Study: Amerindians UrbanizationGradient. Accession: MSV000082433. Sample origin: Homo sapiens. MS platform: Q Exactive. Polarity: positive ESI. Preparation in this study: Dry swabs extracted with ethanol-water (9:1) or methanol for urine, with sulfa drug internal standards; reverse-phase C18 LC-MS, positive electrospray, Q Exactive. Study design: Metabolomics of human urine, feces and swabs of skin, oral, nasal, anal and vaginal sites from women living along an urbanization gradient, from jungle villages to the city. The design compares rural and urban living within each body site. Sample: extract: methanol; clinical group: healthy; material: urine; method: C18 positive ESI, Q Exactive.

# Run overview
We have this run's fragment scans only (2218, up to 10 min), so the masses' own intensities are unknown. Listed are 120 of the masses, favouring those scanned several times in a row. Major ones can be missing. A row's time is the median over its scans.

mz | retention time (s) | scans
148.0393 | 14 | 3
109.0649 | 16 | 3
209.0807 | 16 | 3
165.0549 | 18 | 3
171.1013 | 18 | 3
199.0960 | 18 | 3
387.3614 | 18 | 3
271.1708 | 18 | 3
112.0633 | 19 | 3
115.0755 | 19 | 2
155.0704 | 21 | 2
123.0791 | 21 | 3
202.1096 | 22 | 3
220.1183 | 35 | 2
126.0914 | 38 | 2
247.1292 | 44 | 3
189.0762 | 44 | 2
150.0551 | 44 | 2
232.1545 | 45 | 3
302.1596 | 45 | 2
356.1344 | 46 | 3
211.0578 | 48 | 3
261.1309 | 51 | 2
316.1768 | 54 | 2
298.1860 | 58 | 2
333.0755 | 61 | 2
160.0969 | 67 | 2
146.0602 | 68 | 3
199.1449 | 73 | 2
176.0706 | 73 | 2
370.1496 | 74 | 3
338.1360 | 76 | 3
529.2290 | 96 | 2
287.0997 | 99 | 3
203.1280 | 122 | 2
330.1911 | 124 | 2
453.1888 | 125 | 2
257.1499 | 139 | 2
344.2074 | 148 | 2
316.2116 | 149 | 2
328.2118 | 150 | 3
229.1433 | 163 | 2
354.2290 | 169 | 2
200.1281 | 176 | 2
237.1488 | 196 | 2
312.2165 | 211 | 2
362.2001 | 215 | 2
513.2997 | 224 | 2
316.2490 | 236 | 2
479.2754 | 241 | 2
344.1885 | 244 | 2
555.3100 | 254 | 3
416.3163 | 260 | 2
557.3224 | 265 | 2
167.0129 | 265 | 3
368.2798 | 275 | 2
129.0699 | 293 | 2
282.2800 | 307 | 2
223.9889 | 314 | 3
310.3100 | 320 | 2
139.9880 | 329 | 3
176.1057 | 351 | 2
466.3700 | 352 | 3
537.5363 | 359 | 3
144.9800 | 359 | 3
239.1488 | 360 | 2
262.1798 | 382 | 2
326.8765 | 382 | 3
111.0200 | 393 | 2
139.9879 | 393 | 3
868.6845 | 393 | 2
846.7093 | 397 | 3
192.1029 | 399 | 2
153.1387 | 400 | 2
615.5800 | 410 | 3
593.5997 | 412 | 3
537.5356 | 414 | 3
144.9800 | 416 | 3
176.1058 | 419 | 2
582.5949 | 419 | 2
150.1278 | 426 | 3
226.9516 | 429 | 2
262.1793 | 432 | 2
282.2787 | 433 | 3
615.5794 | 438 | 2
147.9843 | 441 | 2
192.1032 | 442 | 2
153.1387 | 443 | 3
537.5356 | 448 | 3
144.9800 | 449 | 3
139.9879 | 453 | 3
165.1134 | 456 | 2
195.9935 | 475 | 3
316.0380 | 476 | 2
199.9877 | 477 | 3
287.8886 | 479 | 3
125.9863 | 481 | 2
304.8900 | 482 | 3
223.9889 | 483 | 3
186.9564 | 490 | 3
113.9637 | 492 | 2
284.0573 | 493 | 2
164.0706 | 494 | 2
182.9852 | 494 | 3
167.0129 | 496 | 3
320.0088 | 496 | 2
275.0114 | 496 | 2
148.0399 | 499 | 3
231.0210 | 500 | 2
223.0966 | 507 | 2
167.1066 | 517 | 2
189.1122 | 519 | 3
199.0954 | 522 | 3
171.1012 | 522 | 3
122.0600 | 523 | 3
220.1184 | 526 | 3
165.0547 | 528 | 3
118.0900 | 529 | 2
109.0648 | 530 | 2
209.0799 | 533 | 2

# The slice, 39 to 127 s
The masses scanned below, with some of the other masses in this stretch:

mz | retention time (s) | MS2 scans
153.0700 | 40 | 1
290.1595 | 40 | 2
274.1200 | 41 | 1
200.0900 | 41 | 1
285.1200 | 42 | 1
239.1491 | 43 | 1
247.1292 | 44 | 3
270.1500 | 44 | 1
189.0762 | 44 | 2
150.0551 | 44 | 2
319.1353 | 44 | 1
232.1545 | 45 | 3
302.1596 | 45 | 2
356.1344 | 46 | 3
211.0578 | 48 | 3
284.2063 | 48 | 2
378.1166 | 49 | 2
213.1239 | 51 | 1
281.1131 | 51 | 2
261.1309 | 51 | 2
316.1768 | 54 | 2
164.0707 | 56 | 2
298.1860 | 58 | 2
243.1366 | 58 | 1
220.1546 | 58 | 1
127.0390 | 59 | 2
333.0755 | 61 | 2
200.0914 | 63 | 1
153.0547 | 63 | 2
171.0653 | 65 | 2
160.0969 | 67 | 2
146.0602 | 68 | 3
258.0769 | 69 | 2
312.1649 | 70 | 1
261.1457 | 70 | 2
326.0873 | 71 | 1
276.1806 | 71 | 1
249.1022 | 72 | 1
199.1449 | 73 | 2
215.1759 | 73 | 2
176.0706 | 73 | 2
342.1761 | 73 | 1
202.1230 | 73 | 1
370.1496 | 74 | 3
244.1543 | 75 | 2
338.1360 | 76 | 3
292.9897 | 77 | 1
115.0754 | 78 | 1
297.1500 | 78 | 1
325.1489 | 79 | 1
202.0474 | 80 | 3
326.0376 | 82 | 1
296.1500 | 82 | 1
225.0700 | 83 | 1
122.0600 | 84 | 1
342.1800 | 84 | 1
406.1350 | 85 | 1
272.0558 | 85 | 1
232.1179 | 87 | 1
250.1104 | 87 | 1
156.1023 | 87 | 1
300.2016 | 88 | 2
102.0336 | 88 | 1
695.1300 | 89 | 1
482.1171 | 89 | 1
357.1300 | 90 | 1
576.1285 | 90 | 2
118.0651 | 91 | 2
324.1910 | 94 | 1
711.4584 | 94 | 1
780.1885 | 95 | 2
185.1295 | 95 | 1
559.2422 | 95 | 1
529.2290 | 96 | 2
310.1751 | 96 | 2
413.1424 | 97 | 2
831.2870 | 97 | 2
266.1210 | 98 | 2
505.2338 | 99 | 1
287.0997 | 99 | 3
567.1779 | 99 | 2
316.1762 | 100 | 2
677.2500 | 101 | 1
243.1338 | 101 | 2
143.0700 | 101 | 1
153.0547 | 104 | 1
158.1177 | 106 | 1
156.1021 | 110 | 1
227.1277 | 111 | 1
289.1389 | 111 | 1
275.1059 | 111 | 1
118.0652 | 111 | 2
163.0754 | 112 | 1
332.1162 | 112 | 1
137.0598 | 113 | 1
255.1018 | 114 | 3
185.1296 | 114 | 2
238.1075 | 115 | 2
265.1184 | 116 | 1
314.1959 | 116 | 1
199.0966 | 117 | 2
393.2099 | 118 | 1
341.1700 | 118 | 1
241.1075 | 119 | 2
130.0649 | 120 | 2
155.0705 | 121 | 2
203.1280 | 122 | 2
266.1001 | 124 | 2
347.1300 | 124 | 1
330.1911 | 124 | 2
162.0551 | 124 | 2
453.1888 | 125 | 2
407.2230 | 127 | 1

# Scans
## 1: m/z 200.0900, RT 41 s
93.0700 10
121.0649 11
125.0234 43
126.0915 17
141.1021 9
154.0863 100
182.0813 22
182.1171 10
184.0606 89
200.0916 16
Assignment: By mass alone: 154.0863 C8H12NO2+, 126.0915 C7H12NO+, 125.0234 C6H5O3+, 121.0649 C8H9O+, 93.0700 C7H9+.

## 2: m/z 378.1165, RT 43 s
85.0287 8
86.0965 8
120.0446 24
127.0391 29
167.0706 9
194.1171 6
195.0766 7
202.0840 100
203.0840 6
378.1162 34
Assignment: Precursor loses C6H8O6 to 202.0840. Ion formula probably C16H21NNaO8+. This ion alone may not settle the call. Confidence 0.73.

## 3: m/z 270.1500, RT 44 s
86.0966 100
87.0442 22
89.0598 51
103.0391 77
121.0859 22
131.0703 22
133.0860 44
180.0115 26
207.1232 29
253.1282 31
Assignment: Ion formula probably C17H20NO2+. The call may need more than this one scan. Some main peaks are unassigned, so the spectrum may be mixed.

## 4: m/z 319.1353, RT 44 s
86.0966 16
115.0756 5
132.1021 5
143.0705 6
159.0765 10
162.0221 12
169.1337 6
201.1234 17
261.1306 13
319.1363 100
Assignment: By mass alone: 143.0705 C7H11O3+, 115.0756 C6H11O2+, 86.0966 C5H12N+. Possible markers: 86.0966 (leucine or isoleucine immonium).

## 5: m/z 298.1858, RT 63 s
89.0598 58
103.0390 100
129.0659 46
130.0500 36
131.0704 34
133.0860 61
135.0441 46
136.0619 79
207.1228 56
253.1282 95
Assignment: Ion formula C12H28NO7+; adduct and structure open. Confidence 1.00.

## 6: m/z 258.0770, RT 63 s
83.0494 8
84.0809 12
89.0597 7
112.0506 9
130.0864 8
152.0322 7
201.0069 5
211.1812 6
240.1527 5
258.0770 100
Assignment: Ion C9H17NNaO4S+, likely [M+Na]+ of C9H17NO4S; structure open. This ion alone may not settle the call. Confidence 0.93.

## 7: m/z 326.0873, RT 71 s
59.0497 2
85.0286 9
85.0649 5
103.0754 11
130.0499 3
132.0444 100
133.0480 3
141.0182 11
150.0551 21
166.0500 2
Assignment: Ion formula probably C14H16NO8+. Confidence 0.64. Likely class: Organooxygen compounds.

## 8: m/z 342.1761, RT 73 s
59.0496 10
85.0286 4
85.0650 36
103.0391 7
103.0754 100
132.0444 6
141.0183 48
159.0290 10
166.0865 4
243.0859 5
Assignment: Ion C13H28NO9+, likely [M+NH4]+ of C13H24O9; structure open. Confidence 0.98. Likely class: Organooxygen compounds.

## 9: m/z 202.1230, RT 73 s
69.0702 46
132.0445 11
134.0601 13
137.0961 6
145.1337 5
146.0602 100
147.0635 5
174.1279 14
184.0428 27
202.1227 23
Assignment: Precursor loses CO to 174.1279, C4H8 to 146.0602, C5H8 to 134.0601. Ion C13H16NO+, likely [M+H]+ of C13H15NO; structure open. Confidence 0.83.

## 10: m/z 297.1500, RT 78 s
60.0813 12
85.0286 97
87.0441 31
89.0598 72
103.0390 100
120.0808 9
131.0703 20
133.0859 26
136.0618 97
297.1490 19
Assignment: By mass alone: 136.0618 C5H6N5+, 103.0390 C4H7O3+, 89.0598 C4H9O2+, 87.0441 C4H7O2+, 85.0286 C4H5O2+. Possible markers: 136.0618 (protonated adenine), 89.0598 (polyethylene glycol unit), 85.0286 (the acylcarnitine marker).

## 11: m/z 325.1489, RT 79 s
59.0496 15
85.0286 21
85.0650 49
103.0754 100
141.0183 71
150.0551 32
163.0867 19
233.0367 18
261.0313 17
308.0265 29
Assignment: Ion C13H25O9+, likely [M+H]+ of C13H24O9; structure open. Confidence 0.96.

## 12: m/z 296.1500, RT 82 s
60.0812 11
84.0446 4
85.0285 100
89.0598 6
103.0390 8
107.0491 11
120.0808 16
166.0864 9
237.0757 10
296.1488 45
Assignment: Ion C15H22NO5+, likely [M+H]+ of C15H21NO5; structure open. Confidence 0.75.
Chance of each structure for C15H21NO5 [M+H]+:
4-hydroxyphenylacetoylcarnitine, C[N+](C)(C)CC(CC(=O)[O-])OC(=O)Cc1ccc(O)cc1 (0.25)
C[N+](C)(C)CC(CC(=O)[O-])OC(=O)Cc1cccc(O)c1 (in silico) (0.03)
other (0.72)

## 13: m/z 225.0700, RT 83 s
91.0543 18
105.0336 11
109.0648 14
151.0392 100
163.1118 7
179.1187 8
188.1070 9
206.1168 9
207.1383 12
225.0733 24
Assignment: By mass alone: 109.0648 C7H9O+, 91.0543 C7H7+. Possible markers: 91.0543 (benzyl or tropylium).

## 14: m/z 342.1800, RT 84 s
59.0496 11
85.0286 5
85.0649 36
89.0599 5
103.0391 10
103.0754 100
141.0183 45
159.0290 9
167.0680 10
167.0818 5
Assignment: By mass alone: 167.0818 C8H11N2O2+, 103.0754 C5H11O2+, 103.0391 C4H7O3+, 85.0649 C5H9O+, 59.0496 C3H7O+.

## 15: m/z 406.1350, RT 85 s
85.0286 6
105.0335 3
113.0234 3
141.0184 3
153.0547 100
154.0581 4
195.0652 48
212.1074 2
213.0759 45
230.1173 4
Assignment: Ion C16H24NO11+, likely [M+NH4]+ of C16H20O11; structure open. Confidence 0.88.
Chance of each structure for C16H20O11 [M+NH4]+:
COc1cc(CCC(=O)O)c(O)cc1OC1OC(C(=O)O)C(O)C(O)C1O (0.22)
COc1c(O)ccc(CCC(=O)OC2OC(C(=O)O)C(O)C(O)C2O)c1O (0.18)
COc1cc(CCC(=O)OC2OC(C(=O)O)C(O)C(O)C2O)c(O)cc1O (0.10)
other (0.50)

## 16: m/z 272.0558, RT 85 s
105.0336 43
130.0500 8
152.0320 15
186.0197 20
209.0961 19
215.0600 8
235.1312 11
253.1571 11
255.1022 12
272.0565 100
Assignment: Ion C9H15NNaO5S+, likely [M+Na]+ of C9H15NO5S; structure open. This ion alone may not settle the call. Confidence 0.91.

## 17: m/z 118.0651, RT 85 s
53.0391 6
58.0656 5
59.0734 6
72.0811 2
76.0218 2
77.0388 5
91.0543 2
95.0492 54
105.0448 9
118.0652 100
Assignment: Ion formula probably C8H8N+.

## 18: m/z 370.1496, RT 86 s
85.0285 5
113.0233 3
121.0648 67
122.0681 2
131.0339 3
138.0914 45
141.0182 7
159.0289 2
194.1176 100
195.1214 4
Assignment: Ion formula C17H24NO8+; adduct and structure open. Confidence 0.99.

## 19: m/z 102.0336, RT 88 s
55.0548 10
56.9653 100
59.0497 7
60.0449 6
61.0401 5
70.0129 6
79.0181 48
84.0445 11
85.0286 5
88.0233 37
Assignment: Unknown.

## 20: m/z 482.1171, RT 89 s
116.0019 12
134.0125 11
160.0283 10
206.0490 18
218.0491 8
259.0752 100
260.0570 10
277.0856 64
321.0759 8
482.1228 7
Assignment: Probably not a sample metabolite as such: calcium adduct ion, CaC13H31N2O12Cl+. Confidence 0.56.

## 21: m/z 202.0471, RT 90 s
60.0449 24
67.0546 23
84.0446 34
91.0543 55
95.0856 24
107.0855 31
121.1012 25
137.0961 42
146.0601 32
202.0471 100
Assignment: By mass alone: 91.0543 C7H7+, 84.0446 C4H6NO+, 67.0546 C5H7+, 60.0449 C2H6NO+. Possible markers: 91.0543 (benzyl or tropylium), 84.0446 (glutamate or glutamine fragment).

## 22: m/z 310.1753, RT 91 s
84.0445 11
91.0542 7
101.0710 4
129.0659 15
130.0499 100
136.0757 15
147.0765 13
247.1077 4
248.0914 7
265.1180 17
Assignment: Precursor loses C2H7N to 265.1180. Ion formula probably C15H24N3O4+. Confidence 0.89. Likely class: Carboxylic acids and derivatives.

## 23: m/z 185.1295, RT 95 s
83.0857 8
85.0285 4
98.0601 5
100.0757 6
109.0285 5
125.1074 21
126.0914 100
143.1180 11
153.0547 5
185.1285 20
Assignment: Precursor loses C2H2O to 143.1180, C2H4O2 to 125.1074. Ion C9H17N2O2+, likely [M+H]+ of C9H16N2O2; structure open. Confidence 0.80.
Chance of each structure for C9H16N2O2 [M+H]+:
N-[3-(2-oxopyrrolidin-1-yl)propyl]acetamide, CC(=O)NCCCN1CCCC1=O (0.35)
other (0.65)

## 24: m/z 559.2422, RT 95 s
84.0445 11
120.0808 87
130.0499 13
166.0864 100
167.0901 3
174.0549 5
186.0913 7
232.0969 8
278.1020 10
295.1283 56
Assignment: Ion C33H36FN2O3S+; neutral C33H35FN2O3S, RDBE 17; structure open.

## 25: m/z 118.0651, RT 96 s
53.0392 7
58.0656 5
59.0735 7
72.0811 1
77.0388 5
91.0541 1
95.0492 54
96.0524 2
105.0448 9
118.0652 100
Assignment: Ion formula probably C8H8N+.

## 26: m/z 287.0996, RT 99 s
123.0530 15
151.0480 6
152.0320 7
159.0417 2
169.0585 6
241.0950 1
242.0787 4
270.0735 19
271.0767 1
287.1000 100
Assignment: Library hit: Phenylacetylglutamine; C13H16N2O4; [M+Na]+; NC(=O)CCC(NC(=O)Cc1ccccc1)C(=O)O.

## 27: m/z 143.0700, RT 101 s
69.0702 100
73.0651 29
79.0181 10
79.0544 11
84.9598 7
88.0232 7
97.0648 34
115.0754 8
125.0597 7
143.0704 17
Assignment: Ion formula C7H11O3+; adduct and structure open. Confidence 1.00.

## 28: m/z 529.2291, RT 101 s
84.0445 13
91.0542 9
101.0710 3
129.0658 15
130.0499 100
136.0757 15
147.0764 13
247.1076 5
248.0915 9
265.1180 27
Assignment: Appears at about the same time as scan 26, and together they fit one molecule, C13H16N2O4, as [M+Na]+ there and [2M+H]+ here. That would make the ion C26H33N4O8+.

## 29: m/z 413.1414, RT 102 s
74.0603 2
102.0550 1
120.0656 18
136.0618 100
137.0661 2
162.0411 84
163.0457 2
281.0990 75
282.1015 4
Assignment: Neutral formula C15H20N6O8 ([M+H]+); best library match N6-Threonylcarbamoyladenosine, SMILES CC(O)C(NC(=O)Nc1ncnc2c1ncn2C1OC(CO)C(O)C1O)C(=O)O.

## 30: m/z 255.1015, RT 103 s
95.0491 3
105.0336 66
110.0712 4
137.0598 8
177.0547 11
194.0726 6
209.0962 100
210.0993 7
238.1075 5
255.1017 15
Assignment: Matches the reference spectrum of Ketoprofen. Formula C16H14O3, ion [M+H]+, structure CC(C(=O)O)c1cccc(C(=O)c2ccccc2)c1. Stereochemistry is not determined.

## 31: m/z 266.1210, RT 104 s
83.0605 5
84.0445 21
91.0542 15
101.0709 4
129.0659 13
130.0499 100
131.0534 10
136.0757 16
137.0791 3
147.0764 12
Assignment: [M+H]+ of C13H16N2O4; best candidate, uncertain: Phenylacetylglutamine, NC(=O)CCC(NC(=O)Cc1ccccc1)C(=O)O. The selected precursor is its M+1 isotope peak. Confidence 0.69.

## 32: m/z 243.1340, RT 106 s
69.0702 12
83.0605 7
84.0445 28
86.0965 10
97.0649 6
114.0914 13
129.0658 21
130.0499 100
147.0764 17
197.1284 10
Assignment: Ion C11H19N2O4+, likely [M+H]+ of C11H18N2O4; structure open. Confidence 0.74.

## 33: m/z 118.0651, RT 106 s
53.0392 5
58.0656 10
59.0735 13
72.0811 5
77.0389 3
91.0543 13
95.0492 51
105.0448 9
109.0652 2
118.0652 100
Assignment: Precursor loses HCN to 91.0543. Ion formula C8H8N+; adduct and structure open.

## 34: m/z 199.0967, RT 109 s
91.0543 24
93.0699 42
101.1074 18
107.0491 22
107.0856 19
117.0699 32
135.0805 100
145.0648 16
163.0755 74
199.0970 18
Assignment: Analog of Alyxialactone (CC1C(O)CC2C(CO)C(=O)OCC12); mass difference -2.0157, -H2. That gives C10H14O4 ([M+H]+). The scaffold is a hypothesis.

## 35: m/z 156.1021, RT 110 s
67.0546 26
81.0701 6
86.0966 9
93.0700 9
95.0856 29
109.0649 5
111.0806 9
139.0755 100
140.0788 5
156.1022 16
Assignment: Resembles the [M+H-H2O]+ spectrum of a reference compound (CC1CCC(CN)(CC(=O)O)C1, m/z 154.1226); the precursor differs by +O -CH2. Ion formula C8H14NO2+. Treat the relationship as a lead only.

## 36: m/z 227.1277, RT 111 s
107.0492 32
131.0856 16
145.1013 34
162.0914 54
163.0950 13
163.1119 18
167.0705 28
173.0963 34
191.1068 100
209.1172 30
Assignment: Ion C12H19O4+, likely [M+H]+ of C12H18O4; structure open. Confidence 0.92.

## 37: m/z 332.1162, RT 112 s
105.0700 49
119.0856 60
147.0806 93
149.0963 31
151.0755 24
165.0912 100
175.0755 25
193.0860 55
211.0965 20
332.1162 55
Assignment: Ion C14H22NO6S+, likely [M+H]+ of C14H21NO6S; structure open. Confidence 0.83. Likely class: Carboxylic acids and derivatives.

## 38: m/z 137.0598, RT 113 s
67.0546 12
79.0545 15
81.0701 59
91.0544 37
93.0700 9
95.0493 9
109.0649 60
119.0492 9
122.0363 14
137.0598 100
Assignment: Ion formula C8H9O2+; adduct and structure open. Possibly formed in the source. Confidence 1.00.

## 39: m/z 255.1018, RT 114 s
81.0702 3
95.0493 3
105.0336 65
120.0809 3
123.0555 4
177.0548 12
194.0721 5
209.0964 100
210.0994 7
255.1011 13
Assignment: Tentative: Ketoprofen (C16H14O3, [M+H]+), CC(C(=O)O)c1cccc(C(=O)c2ccccc2)c1, or a close isomer.

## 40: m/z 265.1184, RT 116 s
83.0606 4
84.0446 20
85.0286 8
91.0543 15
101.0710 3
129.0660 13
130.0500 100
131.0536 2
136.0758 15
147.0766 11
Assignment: Putatively Phenylacetylglutamine (C13H16N2O4, [M+H]+): NC(=O)CCC(NC(=O)Cc1ccccc1)C(=O)O

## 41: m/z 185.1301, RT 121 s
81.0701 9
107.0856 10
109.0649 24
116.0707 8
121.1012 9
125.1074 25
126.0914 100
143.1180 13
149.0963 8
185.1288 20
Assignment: By mass alone: 143.1180 C7H15N2O+, 126.0914 C7H12NO+, 125.1074 C7H13N2+, 109.0649 C7H9O+, 107.0856 C8H11+.

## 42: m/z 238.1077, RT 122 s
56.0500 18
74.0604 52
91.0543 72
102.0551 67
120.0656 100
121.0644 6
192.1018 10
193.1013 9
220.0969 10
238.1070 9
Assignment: C12H15NO4, [M+H]+: OC(=O)C(NC(=O)Cc1ccccc1)C(C)O or an isomer (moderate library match).

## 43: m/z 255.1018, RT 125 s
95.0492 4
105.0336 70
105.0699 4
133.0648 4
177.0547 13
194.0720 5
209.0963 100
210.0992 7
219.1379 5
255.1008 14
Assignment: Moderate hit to Ketoprofen, CC(C(=O)O)c1cccc(C(=O)c2ccccc2)c1; C16H14O3 as [M+H]+. The formula is firmer than the structure.

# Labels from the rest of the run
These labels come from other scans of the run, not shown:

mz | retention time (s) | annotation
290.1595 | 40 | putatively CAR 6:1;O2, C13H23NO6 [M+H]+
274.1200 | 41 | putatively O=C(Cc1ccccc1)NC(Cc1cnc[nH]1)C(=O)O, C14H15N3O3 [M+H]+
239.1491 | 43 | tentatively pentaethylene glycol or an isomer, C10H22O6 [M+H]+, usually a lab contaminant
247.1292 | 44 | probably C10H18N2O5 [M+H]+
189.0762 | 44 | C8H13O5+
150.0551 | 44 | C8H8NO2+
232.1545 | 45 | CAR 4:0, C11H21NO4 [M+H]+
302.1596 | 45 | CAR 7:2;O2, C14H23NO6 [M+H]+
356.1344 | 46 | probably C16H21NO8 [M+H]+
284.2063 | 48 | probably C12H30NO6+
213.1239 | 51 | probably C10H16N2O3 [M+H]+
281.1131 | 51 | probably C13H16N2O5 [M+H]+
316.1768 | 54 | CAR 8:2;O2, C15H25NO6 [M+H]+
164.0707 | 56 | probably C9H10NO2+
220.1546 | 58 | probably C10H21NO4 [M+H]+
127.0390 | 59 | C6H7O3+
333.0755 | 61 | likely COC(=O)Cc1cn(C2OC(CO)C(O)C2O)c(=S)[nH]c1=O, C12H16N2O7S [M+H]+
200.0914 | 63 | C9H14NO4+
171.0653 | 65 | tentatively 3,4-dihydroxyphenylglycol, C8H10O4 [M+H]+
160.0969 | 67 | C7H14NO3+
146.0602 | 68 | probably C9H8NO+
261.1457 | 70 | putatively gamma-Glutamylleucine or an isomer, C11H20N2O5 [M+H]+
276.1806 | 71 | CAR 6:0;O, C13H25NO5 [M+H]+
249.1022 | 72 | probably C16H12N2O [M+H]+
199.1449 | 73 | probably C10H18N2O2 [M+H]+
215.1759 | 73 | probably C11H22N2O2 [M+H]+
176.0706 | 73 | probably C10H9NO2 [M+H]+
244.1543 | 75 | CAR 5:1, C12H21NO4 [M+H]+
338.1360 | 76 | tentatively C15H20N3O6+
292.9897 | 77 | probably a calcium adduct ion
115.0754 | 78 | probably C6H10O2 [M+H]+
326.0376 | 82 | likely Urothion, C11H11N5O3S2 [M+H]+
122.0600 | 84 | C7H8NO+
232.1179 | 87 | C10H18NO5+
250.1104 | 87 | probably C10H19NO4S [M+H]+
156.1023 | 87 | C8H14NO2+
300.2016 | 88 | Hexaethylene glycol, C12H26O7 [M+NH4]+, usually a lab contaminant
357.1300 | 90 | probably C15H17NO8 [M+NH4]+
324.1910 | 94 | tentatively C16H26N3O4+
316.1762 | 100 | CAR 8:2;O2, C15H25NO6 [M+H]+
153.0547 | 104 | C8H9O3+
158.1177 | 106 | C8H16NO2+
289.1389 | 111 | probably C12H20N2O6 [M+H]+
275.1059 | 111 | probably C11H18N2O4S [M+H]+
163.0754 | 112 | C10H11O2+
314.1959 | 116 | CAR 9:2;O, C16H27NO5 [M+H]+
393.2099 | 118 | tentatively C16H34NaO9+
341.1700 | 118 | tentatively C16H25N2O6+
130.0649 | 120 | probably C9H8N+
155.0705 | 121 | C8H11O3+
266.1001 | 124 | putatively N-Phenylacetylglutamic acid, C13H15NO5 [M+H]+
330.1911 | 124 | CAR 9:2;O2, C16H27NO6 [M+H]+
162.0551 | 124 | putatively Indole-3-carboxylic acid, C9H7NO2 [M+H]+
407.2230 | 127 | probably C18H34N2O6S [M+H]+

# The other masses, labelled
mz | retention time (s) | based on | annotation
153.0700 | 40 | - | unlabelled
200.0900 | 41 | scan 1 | unlabelled
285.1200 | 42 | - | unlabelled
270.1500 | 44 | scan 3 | tentatively C17H20NO2+ (the spectrum may be mixed)
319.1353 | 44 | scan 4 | unlabelled
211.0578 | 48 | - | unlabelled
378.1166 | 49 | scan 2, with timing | probably [M+Na]+ of the molecule that gives 356.1344 (C16H21NO8)
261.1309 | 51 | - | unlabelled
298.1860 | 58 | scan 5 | C12H28NO7+
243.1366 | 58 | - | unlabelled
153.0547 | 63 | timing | probably [M+H-H2O]+ of the molecule that gives 171.0653 (tentatively 3,4-dihydroxyphenylglycol)
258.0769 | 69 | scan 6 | probably C9H17NO4S [M+Na]+
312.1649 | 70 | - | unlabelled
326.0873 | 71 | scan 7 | tentatively C14H16NO8+
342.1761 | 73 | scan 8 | probably C13H24O9 [M+NH4]+
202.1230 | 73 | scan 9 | probably C13H15NO [M+H]+
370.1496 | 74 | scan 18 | C17H24NO8+
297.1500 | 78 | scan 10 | unlabelled
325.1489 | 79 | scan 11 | probably C13H24O9 [M+H]+
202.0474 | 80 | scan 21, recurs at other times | unlabelled (perhaps background, or a peak's tail)
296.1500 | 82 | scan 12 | probably C15H21NO5 [M+H]+
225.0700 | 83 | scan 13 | unlabelled
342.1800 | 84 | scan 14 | unlabelled
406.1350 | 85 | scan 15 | probably C16H20O11 [M+NH4]+
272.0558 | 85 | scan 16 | probably C9H15NO5S [M+Na]+
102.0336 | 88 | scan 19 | unlabelled
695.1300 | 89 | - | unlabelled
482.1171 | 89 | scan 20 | probably a calcium adduct ion
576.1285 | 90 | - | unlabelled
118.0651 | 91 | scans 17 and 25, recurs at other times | tentatively C8H8N+ (perhaps background, or a peak's tail)
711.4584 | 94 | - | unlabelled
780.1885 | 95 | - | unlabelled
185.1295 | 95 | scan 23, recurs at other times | probably C9H16N2O2 [M+H]+ (perhaps background, or a peak's tail)
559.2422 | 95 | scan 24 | C33H36FN2O3S+
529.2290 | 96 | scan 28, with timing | probably [2M+H]+ of the molecule that gives 287.0997 (putatively Phenylacetylglutamine)
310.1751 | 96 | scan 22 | tentatively C15H24N3O4+
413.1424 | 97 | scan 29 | putatively N6-Threonylcarbamoyladenosine, C15H20N6O8 [M+H]+
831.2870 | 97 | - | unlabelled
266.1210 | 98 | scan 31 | perhaps an isotope peak of C13H17N2O4+
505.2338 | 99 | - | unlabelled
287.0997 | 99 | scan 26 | putatively Phenylacetylglutamine, C13H16N2O4 [M+Na]+
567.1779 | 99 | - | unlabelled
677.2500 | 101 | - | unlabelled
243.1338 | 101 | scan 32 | probably C11H18N2O4 [M+H]+
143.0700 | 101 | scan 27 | C7H11O3+
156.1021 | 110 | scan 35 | C8H14NO2+
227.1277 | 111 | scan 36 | probably C12H18O4 [M+H]+
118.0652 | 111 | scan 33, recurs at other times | probably C8H8N+ (perhaps background, or a peak's tail)
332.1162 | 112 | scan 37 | probably C14H21NO6S [M+H]+
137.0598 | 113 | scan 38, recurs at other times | C8H9O2+ (perhaps background, or a peak's tail)
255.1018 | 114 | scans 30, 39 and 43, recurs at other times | putatively Ketoprofen, C16H14O3 [M+H]+ (perhaps background, or a peak's tail)
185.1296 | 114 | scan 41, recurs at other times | unlabelled (perhaps background, or a peak's tail)
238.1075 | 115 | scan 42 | tentatively CC(O)C(NC(=O)Cc1ccccc1)C(=O)O or an isomer, C12H15NO4 [M+H]+
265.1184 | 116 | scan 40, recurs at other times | putatively Phenylacetylglutamine, C13H16N2O4 [M+H]+ (perhaps background, or a peak's tail)
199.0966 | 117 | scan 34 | probably C10H14O4 [M+H]+
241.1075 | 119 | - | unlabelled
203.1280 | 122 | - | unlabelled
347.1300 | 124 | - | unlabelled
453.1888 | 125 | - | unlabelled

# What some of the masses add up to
- At 46 s, 2 masses probably come from one molecule, C16H21NO8: 356.1344 [M+H]+ and 378.1166 [M+Na]+.
- At 65 s, 2 masses probably come from one molecule, tentatively 3,4-dihydroxyphenylglycol (C8H10O4): 171.0653 [M+H]+ and 153.0547 [M+H-H2O]+.
- At 99 s, 2 masses probably come from one molecule, putatively Phenylacetylglutamine (C13H16N2O4): 287.0997 [M+Na]+ and 529.2290 [2M+H]+.